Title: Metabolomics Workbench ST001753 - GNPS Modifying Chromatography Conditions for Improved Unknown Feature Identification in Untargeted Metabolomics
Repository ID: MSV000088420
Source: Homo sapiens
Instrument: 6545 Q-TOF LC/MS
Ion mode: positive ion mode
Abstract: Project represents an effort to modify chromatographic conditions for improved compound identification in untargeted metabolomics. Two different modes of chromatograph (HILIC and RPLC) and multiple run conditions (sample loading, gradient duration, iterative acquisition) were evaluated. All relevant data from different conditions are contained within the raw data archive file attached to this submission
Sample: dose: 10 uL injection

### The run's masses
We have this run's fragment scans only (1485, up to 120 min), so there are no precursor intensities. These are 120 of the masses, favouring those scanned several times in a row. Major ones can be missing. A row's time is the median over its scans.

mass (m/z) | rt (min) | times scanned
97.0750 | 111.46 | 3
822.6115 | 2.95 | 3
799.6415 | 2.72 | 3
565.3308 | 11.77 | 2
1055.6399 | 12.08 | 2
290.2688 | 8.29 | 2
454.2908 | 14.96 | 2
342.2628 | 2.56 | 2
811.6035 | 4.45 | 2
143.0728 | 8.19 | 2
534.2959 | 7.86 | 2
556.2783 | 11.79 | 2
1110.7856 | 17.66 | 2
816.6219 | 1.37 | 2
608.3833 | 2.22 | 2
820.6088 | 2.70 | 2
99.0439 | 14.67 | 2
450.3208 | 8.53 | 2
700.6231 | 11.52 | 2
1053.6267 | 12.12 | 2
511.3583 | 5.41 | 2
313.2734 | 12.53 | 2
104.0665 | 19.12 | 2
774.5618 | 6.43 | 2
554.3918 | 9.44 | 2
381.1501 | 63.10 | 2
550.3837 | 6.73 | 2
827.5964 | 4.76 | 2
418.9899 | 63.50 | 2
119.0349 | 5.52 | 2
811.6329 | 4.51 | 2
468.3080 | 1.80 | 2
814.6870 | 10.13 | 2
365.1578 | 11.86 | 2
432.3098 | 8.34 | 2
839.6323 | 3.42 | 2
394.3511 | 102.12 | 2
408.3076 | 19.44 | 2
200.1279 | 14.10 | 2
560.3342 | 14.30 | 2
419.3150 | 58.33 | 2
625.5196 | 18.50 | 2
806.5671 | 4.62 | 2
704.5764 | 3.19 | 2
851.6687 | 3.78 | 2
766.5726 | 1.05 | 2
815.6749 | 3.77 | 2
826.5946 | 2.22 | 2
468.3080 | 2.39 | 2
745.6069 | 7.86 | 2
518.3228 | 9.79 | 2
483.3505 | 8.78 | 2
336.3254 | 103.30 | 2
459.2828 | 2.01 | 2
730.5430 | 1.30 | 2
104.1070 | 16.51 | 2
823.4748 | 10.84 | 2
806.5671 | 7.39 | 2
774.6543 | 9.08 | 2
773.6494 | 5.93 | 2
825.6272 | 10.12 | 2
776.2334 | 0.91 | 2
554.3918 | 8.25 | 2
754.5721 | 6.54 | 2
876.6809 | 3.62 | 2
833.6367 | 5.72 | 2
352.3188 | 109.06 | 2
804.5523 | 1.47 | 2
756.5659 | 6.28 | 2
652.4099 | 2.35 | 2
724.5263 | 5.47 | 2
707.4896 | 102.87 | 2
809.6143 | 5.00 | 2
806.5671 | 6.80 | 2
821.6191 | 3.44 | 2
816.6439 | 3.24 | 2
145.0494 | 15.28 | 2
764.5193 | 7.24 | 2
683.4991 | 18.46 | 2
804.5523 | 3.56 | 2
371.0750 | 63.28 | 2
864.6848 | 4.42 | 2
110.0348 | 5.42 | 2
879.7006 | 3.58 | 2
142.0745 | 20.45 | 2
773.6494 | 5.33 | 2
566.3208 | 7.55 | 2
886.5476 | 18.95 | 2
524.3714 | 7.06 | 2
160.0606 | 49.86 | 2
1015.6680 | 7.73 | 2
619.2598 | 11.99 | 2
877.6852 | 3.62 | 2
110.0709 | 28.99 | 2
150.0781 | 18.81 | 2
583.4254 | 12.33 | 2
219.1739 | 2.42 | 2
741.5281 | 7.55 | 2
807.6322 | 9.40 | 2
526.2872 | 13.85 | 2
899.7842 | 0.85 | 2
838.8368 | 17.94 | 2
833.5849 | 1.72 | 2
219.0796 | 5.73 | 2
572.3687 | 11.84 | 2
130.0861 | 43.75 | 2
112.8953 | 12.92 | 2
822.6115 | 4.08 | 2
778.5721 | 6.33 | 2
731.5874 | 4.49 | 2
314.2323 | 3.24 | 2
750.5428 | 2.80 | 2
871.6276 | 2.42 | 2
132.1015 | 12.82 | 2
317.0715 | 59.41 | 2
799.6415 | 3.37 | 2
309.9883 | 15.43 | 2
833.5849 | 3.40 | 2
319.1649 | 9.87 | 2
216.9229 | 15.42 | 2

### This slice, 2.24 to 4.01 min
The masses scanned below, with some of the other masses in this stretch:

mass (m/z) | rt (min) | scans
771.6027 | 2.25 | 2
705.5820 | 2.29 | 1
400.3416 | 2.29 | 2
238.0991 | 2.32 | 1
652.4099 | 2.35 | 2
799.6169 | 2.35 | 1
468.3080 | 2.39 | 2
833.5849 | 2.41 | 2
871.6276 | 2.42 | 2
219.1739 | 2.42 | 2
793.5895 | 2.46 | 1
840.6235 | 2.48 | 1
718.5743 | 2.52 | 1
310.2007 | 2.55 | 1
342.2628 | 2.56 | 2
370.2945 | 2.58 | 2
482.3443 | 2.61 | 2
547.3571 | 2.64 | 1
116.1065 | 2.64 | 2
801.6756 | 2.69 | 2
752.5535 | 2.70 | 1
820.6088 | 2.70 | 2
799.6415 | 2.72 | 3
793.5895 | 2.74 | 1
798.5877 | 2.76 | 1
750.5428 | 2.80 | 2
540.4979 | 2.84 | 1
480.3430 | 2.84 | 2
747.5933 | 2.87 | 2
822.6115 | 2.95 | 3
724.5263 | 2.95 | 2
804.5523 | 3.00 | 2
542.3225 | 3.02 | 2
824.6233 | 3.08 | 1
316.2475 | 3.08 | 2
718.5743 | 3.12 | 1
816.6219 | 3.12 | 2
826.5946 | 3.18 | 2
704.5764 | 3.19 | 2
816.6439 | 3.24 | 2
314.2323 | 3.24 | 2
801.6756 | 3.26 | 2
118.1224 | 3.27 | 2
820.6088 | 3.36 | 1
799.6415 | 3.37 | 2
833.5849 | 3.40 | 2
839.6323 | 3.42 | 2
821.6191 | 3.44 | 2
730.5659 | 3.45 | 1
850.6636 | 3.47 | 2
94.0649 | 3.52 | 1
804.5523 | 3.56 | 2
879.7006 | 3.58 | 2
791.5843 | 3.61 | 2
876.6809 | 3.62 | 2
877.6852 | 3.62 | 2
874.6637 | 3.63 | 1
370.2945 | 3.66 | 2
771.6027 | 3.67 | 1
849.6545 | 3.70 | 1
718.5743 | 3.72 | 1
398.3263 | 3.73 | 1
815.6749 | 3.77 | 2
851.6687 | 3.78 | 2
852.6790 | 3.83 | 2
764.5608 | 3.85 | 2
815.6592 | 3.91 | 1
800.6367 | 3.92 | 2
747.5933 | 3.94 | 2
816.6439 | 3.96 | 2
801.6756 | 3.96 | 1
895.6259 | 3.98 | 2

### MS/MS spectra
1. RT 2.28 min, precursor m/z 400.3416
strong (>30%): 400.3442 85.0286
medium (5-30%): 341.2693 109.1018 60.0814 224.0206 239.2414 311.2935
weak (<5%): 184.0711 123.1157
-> Ion formula C23H46NO4+; adduct and structure open.
Annotated peaks: 400.3442 = precursor | 341.2693 = C20H37O4+ (loss of C3H9N) | 311.2935 = C20H39O2+ (loss of C3H7NO2) | 123.1157 = C9H15+ | 109.1018 = C8H13+ | 85.0286 = C4H5O2+ | 60.0814 = C3H10N+

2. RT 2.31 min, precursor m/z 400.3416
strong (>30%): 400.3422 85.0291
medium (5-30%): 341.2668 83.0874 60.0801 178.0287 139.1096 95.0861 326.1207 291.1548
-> Level 3: CAR 16:0 | C23H45NO4 | [M+H]+.
Annotated peaks: 400.3422 = precursor | 341.2668 = C20H37O4+ (loss of C3H9N) | 95.0861 = C7H11+ | 85.0291 = C4H5O2+ | 60.0801 = C3H10N+

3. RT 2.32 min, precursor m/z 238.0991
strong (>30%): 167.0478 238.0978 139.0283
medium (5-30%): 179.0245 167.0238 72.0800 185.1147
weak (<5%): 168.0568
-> Ion formula C13H17ClNO+; adduct and structure open. Some main peaks are unassigned, so the spectrum may be mixed.

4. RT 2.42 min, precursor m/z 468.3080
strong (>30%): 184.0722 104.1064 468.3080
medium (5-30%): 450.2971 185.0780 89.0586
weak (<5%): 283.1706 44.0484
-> Fragments are those of a lysophosphatidylcholine. Mass fits LPC 14:0, C22H46NO7P, as [M+H]+.
Annotated peaks: 468.3080 = precursor | 450.2971 = C22H45NO6P+ (loss of H2O) | 184.0722 = C5H15NO4P+ | 104.1064 = C5H14NO+ | 89.0586 = C4H9O2+ | 44.0484 = C2H6N+

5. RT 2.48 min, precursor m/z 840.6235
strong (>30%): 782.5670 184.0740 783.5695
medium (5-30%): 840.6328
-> Best ion formula, uncertain: C47H88N2O8P+.

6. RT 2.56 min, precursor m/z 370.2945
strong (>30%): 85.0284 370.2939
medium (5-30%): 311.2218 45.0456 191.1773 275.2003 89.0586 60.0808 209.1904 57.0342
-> Fragments are those of a acylcarnitine. Mass fits CAR 14:1, C21H39NO4, as [M+H]+. The chain is known only by its carbons and double bonds.
Annotated peaks: 370.2939 = precursor | 311.2218 = C18H31O4+ (loss of C3H9N) | 275.2003 = C18H27O2+ | 209.1904 = C14H25O+ (loss of C7H15NO3) | 85.0284 = C4H5O2+ | 60.0808 = C3H10N+ | 57.0342 = C3H5O+

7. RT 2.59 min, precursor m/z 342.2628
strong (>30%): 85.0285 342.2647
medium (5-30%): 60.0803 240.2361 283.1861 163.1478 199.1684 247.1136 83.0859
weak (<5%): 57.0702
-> Ion formula C19H36NO4+; adduct and structure open.
Annotated peaks: 342.2647 = precursor | 199.1684 = C12H23O2+ (loss of C7H13NO2) | 163.1478 = C12H19+ (loss of C7H17NO4) | 85.0285 = C4H5O2+ | 83.0859 = C6H11+ | 60.0803 = C3H10N+ | 57.0702 = C4H9+

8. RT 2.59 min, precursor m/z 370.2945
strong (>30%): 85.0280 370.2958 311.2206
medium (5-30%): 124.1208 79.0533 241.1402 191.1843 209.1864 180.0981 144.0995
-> Ion formula C21H40NO4+; adduct and structure open.
Annotated peaks: 370.2958 = precursor | 311.2206 = C18H31O4+ (loss of C3H9N) | 85.0280 = C4H5O2+ | 79.0533 = C6H7+

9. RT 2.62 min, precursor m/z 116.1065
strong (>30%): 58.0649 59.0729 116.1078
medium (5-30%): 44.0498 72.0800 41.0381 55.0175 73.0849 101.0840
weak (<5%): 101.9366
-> Ion formula C6H14NO+; adduct and structure open.
Possible structures for C6H14NO [M]+ (probability): Acetonyltrimethylammonium, CC(=O)C[N+](C)(C)C, p=0.36 | 2-methoxyethenyl(trimethyl)azanium, COC=C[N+](C)(C)C, p=0.04 | trimethyl(prop-2-enoxy)azanium, C=CCO[N+](C)(C)C, p=0.03 | not listed, p=0.57
Annotated peaks: 116.1078 = precursor | 72.0800 = C4H10N+ (loss of C2H4O) | 58.0649 = C3H8N+ (loss of C3H6O) | 55.0175 = C3H3O+ | 44.0498 = C2H6N+ (loss of C4H8O) | 41.0381 = C3H5+ (loss of C3H9NO)

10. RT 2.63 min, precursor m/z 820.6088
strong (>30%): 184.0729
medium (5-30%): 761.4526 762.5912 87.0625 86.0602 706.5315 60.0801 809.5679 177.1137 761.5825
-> Best ion formula, uncertain: C44H87NO10P+. This scan alone may not settle the call.
Annotated peaks: 184.0729 = C5H15NO4P+ | 86.0602 = C4H8NO+ | 60.0801 = C3H10N+

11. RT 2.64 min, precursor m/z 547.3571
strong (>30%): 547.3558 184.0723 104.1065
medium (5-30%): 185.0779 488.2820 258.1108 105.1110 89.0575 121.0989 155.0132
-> A weak lead: LPC 20:3, C28H52NO7P, [M+H]+. The selected precursor is its M+1 isotope peak.

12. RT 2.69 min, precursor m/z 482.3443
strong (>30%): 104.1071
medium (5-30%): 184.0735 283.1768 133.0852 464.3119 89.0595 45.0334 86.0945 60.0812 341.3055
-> Fragments with one fitting formula: 104.1071 C5H14NO+, 89.0595 C4H9O2+, 60.0812 C3H10N+, 45.0334 C2H5O+. Commonly read as 104.1071 (choline), though other structures fit. Formula candidates: C27H48NO6+ 0.13.

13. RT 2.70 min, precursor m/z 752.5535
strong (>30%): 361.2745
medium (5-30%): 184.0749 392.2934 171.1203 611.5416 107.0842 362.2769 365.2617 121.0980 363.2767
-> Best ion formula, uncertain: C43H79NO7P+.
Annotated peaks: 611.5416 = C41H71O3+ (loss of C2H8NO4P) | 361.2745 = C23H37O3+ | 184.0749 = C12H10NO+

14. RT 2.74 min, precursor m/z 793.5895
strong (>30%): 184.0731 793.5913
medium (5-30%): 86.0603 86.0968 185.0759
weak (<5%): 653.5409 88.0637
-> A weak lead: PC O-38:6, C46H82NO7P, [M+H]+. The selected precursor is its M+1 isotope peak.

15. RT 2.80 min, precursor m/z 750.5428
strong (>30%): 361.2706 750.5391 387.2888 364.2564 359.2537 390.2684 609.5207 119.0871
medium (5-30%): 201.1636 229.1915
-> Ion formula C43H77NO7P+; adduct and structure open.

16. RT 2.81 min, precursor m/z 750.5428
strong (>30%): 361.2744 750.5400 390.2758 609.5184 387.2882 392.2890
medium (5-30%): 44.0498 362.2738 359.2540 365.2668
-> Ion formula C43H77NO7P+; adduct and structure open.
Annotated peaks: 750.5400 = precursor | 390.2758 = C20H41NO4P+ | 387.2882 = C25H39O3+ | 365.2668 = C22H37O4+ | 361.2744 = C23H37O3+ | 44.0498 = C2H6N+

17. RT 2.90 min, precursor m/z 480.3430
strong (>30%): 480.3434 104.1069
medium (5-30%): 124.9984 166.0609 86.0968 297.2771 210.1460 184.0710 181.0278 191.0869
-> Ion C24H51NO6P+, likely [M+H]+ of C24H50NO6P; structure open.

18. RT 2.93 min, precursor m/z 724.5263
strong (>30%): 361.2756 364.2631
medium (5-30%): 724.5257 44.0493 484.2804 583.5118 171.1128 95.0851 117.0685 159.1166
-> Ion C41H75NO7P+, likely [M+H]+ of C41H74NO7P; structure open. Class: Glycerophospholipids.
Annotated peaks: 724.5257 = precursor | 484.2804 = C25H43NO6P+ | 364.2631 = C25H34NO+ | 159.1166 = C12H15+ | 95.0851 = C7H11+ | 44.0493 = C2H6N+

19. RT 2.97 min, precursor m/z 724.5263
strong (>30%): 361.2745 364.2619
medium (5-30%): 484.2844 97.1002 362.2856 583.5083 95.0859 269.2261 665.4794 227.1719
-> Ion C41H75NO7P+, likely [M+H]+ of C41H74NO7P; structure open.
Annotated peaks: 583.5083 = C39H67O3+ (loss of C2H8NO4P) | 484.2844 = C25H43NO6P+ | 362.2856 = C26H36N+ | 361.2745 = C23H37O3+ | 269.2261 = C20H29+ | 97.1002 = C7H13+ | 95.0859 = C7H11+

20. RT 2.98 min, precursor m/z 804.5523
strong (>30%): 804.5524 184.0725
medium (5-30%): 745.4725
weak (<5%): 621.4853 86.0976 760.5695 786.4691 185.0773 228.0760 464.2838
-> [M+H]+ of PC 38:7, C46H78NO8P (rule-based lipid annotation).
Annotated peaks: 804.5524 = precursor | 184.0725 = C5H15NO4P+

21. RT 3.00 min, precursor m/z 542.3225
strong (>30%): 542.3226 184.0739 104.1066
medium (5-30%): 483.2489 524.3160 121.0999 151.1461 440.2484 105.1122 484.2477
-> Ion formula C26H50NNaO7P+; adduct and structure open.
Annotated peaks: 542.3226 = precursor | 483.2489 = C23H41NaO7P+ (loss of C3H9N) | 104.1066 = C5H14NO+

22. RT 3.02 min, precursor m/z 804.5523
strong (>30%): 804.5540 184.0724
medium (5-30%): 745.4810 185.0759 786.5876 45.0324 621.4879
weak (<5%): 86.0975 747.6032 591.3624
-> Best ion formula, uncertain: C44H80NNaO8P+.
Annotated peaks: 804.5540 = precursor | 745.4810 = C41H71NaO8P+ (loss of C3H9N)

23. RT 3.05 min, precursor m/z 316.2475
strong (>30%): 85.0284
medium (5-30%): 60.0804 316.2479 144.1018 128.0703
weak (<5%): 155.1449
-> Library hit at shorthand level: CAR 10:0 | C17H33NO4 | [M+H]+.
Annotated peaks: 316.2479 = precursor | 144.1018 = C7H14NO2+ (loss of C10H20O2) | 85.0284 = C4H5O2+ | 60.0804 = C3H10N+

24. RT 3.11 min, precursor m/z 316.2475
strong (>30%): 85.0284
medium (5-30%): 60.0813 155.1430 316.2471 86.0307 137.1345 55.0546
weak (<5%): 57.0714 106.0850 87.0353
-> C17H33NO4, [M+H]+: CAR 10:0 or an isomer (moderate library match). The spectrum gives chain length, not branching or attachment site.
Annotated peaks: 316.2471 = precursor | 155.1430 = C10H19O+ (loss of C7H15NO3) | 85.0284 = C4H5O2+ | 60.0813 = C3H10N+

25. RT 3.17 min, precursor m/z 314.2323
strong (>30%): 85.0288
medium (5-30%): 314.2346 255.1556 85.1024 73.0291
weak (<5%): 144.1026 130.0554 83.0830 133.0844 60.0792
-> Formula candidates: C17H32NO4+ 0.61. Assuming C17H32NO4+: fragment formulas: 144.1026 C7H14NO2+, 85.0288 C4H5O2+, 73.0291 C3H5O2+. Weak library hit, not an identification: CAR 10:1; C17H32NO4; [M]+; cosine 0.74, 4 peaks.

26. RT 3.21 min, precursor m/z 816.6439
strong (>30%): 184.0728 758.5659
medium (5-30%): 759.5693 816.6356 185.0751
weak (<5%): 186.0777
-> Fragments are those of a phosphatidylcholine. Mass fits PC 38:1, C46H90NO8P, as [M+H]+.
Annotated peaks: 758.5659 = C42H81NO8P+ (loss of C4H10) | 184.0728 = C5H15NO4P+

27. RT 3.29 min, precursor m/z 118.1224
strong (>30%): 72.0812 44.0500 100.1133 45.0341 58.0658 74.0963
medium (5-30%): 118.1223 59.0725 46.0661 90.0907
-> C6H15NO, seen as [M+H]+. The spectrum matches N,N-Diethylethanolamine, CCN(CC)CCO (MSI level 2).
Annotated peaks: 118.1223 = precursor | 74.0963 = C4H12N+ (loss of C2H4O) | 72.0812 = C4H10N+ (loss of C2H6O) | 58.0658 = C3H8N+ (loss of C3H8O) | 45.0341 = C2H5O+ (loss of C4H11N) | 44.0500 = C2H6N+ (loss of C4H10O)

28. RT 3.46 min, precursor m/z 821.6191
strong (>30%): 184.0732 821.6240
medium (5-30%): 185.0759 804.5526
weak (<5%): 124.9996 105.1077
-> Likely the lipid PC O-40:6 (C48H86NO7P, [M+H]+). The selected precursor is its M+1 isotope peak.

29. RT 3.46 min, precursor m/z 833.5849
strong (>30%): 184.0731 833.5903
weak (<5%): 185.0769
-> Likely the lipid PC 40:7 (C48H82NO8P, [M+H]+). The selected precursor is its M+1 isotope peak.

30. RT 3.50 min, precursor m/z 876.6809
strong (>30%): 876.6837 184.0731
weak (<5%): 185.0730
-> ether phosphatidylcholine; PC O-44:6; C52H94NO7P; [M+H]+.
Annotated peaks: 876.6837 = precursor | 184.0731 = C5H15NO4P+

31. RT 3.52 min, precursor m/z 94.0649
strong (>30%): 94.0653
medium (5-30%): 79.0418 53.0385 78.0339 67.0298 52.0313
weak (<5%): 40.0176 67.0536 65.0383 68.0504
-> Ion formula C6H8N+; adduct and structure open.
Possible structures (probability): N-Methylpyridinium, C[n+]1ccccc1 as [M]+, p=0.44 | 2-Methylpyridine, Cc1ccccn1 as [M+H]+, p=0.06 | not listed, p=0.50
Annotated peaks: 94.0653 = precursor | 79.0418 = C5H5N+• | 78.0339 = C5H4N+ (loss of CH4) | 68.0504 = C4H6N+ (loss of C2H2) | 67.0536 = C5H7+ (loss of HCN) | 65.0383 = C5H5+ (loss of CH3N) | 53.0385 = C4H5+ (loss of C2H3N) | 40.0176 = C2H2N+ (loss of C4H6)

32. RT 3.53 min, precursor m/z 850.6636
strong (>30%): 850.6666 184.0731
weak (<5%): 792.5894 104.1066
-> ether phosphatidylcholine; PC O-42:5; C50H92NO7P; [M+H]+. Sum composition; the individual chains are not resolved.
Annotated peaks: 850.6666 = precursor | 184.0731 = C5H15NO4P+

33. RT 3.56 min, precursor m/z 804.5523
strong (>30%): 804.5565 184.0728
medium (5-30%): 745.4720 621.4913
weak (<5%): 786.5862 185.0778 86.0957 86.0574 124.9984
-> Level 3: PC 38:7 | C46H78NO8P | [M+H]+.
Annotated peaks: 804.5565 = precursor | 184.0728 = C5H15NO4P+

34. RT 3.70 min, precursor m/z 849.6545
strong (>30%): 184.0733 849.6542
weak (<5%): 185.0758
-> A weak lead: PC O-42:6, C50H90NO7P, [M+H]+. The selected precursor is its M+1 isotope peak.

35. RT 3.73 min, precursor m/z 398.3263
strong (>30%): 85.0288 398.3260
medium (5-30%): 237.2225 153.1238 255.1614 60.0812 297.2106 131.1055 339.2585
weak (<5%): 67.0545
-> Formula candidates: C23H44NO4+ 0.64. Top candidate: [M+H]+ of C23H43NO4. Assuming C23H44NO4+: assigned ions: 85.0288 C4H5O2+, 67.0545 C5H7+, 60.0812 C3H10N+.

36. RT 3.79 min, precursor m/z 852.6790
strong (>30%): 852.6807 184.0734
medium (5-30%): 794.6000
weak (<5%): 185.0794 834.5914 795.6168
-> ether phosphatidylcholine; PC O-42:4; C50H94NO7P; [M+H]+.
Annotated peaks: 852.6807 = precursor | 184.0734 = C5H15NO4P+

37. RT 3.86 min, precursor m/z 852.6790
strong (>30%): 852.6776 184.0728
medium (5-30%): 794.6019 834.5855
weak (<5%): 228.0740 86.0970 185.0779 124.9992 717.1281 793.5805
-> [M+H]+ of PC O-42:4, C50H94NO7P (rule-based lipid annotation).
Annotated peaks: 852.6776 = precursor | 794.6019 = C46H85NO7P+ (loss of C4H10) | 184.0728 = C5H15NO4P+ | 124.9992 = C2H6O4P+ | 86.0970 = C5H12N+

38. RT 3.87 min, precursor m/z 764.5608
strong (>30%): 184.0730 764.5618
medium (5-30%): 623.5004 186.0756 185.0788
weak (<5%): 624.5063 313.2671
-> ether phosphatidylcholine; PC O-36:6; C44H78NO7P; [M+H]+.
Annotated peaks: 764.5618 = precursor | 184.0730 = C5H15NO4P+

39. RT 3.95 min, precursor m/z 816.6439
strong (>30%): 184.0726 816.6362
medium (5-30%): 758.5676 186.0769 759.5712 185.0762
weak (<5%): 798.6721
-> PC 38:1, C46H90NO8P, [M+H]+; phosphatidylcholine by its class-specific fragments.
Annotated peaks: 758.5676 = C42H81NO8P+ (loss of C4H10) | 184.0726 = C5H15NO4P+

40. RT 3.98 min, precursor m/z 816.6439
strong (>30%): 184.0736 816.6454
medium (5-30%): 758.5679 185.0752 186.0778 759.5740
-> Fragments are those of a phosphatidylcholine. Mass fits PC 38:1, C46H90NO8P, as [M+H]+. Only the total of carbons and double bonds is known.
Annotated peaks: 816.6454 = precursor | 758.5679 = C42H81NO8P+ (loss of C4H10) | 184.0736 = C5H15NO4P+

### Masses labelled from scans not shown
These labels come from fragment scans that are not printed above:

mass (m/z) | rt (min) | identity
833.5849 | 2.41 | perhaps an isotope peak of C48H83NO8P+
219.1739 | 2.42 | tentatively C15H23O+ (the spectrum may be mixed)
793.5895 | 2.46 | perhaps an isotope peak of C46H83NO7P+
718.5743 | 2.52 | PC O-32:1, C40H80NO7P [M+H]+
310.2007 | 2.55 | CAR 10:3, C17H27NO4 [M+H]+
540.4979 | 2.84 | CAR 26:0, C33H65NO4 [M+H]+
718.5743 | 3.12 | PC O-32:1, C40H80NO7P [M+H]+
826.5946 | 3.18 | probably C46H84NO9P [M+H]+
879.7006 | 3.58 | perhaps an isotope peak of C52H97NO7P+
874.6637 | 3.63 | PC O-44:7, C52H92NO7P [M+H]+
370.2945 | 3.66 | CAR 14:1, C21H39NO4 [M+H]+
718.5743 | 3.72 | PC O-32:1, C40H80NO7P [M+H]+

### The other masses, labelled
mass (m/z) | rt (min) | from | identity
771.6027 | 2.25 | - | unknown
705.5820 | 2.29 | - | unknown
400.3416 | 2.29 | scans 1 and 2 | CAR 16:0, C23H45NO4 [M+H]+
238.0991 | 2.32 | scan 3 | probably C13H17ClNO+ (the spectrum may be mixed)
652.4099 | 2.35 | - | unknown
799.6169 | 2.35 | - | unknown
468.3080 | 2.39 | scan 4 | LPC 14:0, C22H46NO7P [M+H]+
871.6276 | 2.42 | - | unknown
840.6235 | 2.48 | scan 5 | perhaps an isotope peak of C47H88N2O8P+
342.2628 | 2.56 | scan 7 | C19H36NO4+
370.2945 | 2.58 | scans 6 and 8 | CAR 14:1, C21H39NO4 [M+H]+
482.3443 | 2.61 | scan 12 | unknown
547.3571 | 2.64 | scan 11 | perhaps an isotope peak of C28H53NO7P+
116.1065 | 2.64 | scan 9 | C6H14NO+
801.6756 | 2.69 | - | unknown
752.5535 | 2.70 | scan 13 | tentatively C43H79NO7P+
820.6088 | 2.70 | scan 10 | tentatively C44H87NO10P+
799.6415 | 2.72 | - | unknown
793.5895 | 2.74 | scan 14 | perhaps an isotope peak of C46H83NO7P+
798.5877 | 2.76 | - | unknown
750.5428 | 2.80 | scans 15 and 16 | probably C43H77NO7P+
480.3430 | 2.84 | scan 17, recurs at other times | probably C24H50NO6P [M+H]+ (perhaps background, or a peak's tail)
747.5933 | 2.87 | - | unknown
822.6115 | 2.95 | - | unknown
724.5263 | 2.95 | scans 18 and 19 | probably C41H74NO7P [M+H]+
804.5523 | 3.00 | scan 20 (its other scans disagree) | PC 38:7, C46H78NO8P [M+H]+
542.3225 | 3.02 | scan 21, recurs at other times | C26H50NNaO7P+ (perhaps background, or a peak's tail)
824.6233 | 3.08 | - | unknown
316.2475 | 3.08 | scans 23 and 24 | putatively CAR 10:0, C17H33NO4 [M+H]+
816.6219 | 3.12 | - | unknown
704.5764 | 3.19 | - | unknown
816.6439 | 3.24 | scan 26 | PC 38:1, C46H90NO8P [M+H]+
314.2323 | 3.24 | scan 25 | unknown
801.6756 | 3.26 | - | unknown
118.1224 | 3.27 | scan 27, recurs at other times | putatively N,N-Diethylethanolamine, C6H15NO [M+H]+, usually a lab contaminant (perhaps background, or a peak's tail)
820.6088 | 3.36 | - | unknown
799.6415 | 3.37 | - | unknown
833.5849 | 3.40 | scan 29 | perhaps an isotope peak of C48H83NO8P+
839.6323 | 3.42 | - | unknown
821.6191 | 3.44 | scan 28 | perhaps an isotope peak of C48H87NO7P+
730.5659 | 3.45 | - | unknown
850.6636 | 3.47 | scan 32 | PC O-42:5, C50H92NO7P [M+H]+
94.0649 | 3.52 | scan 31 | C6H8N+
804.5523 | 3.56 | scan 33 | PC 38:7, C46H78NO8P [M+H]+
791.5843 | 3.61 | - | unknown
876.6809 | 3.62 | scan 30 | PC O-44:6, C52H94NO7P [M+H]+
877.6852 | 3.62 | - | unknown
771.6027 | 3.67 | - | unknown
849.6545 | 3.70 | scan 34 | perhaps an isotope peak of C50H91NO7P+
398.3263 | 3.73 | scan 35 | unknown
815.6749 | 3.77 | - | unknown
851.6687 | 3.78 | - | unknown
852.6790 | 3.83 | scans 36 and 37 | PC O-42:4, C50H94NO7P [M+H]+
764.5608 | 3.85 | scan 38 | PC O-36:6, C44H78NO7P [M+H]+
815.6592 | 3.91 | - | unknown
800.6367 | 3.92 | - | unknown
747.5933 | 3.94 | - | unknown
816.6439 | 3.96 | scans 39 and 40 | PC 38:1, C46H90NO8P [M+H]+
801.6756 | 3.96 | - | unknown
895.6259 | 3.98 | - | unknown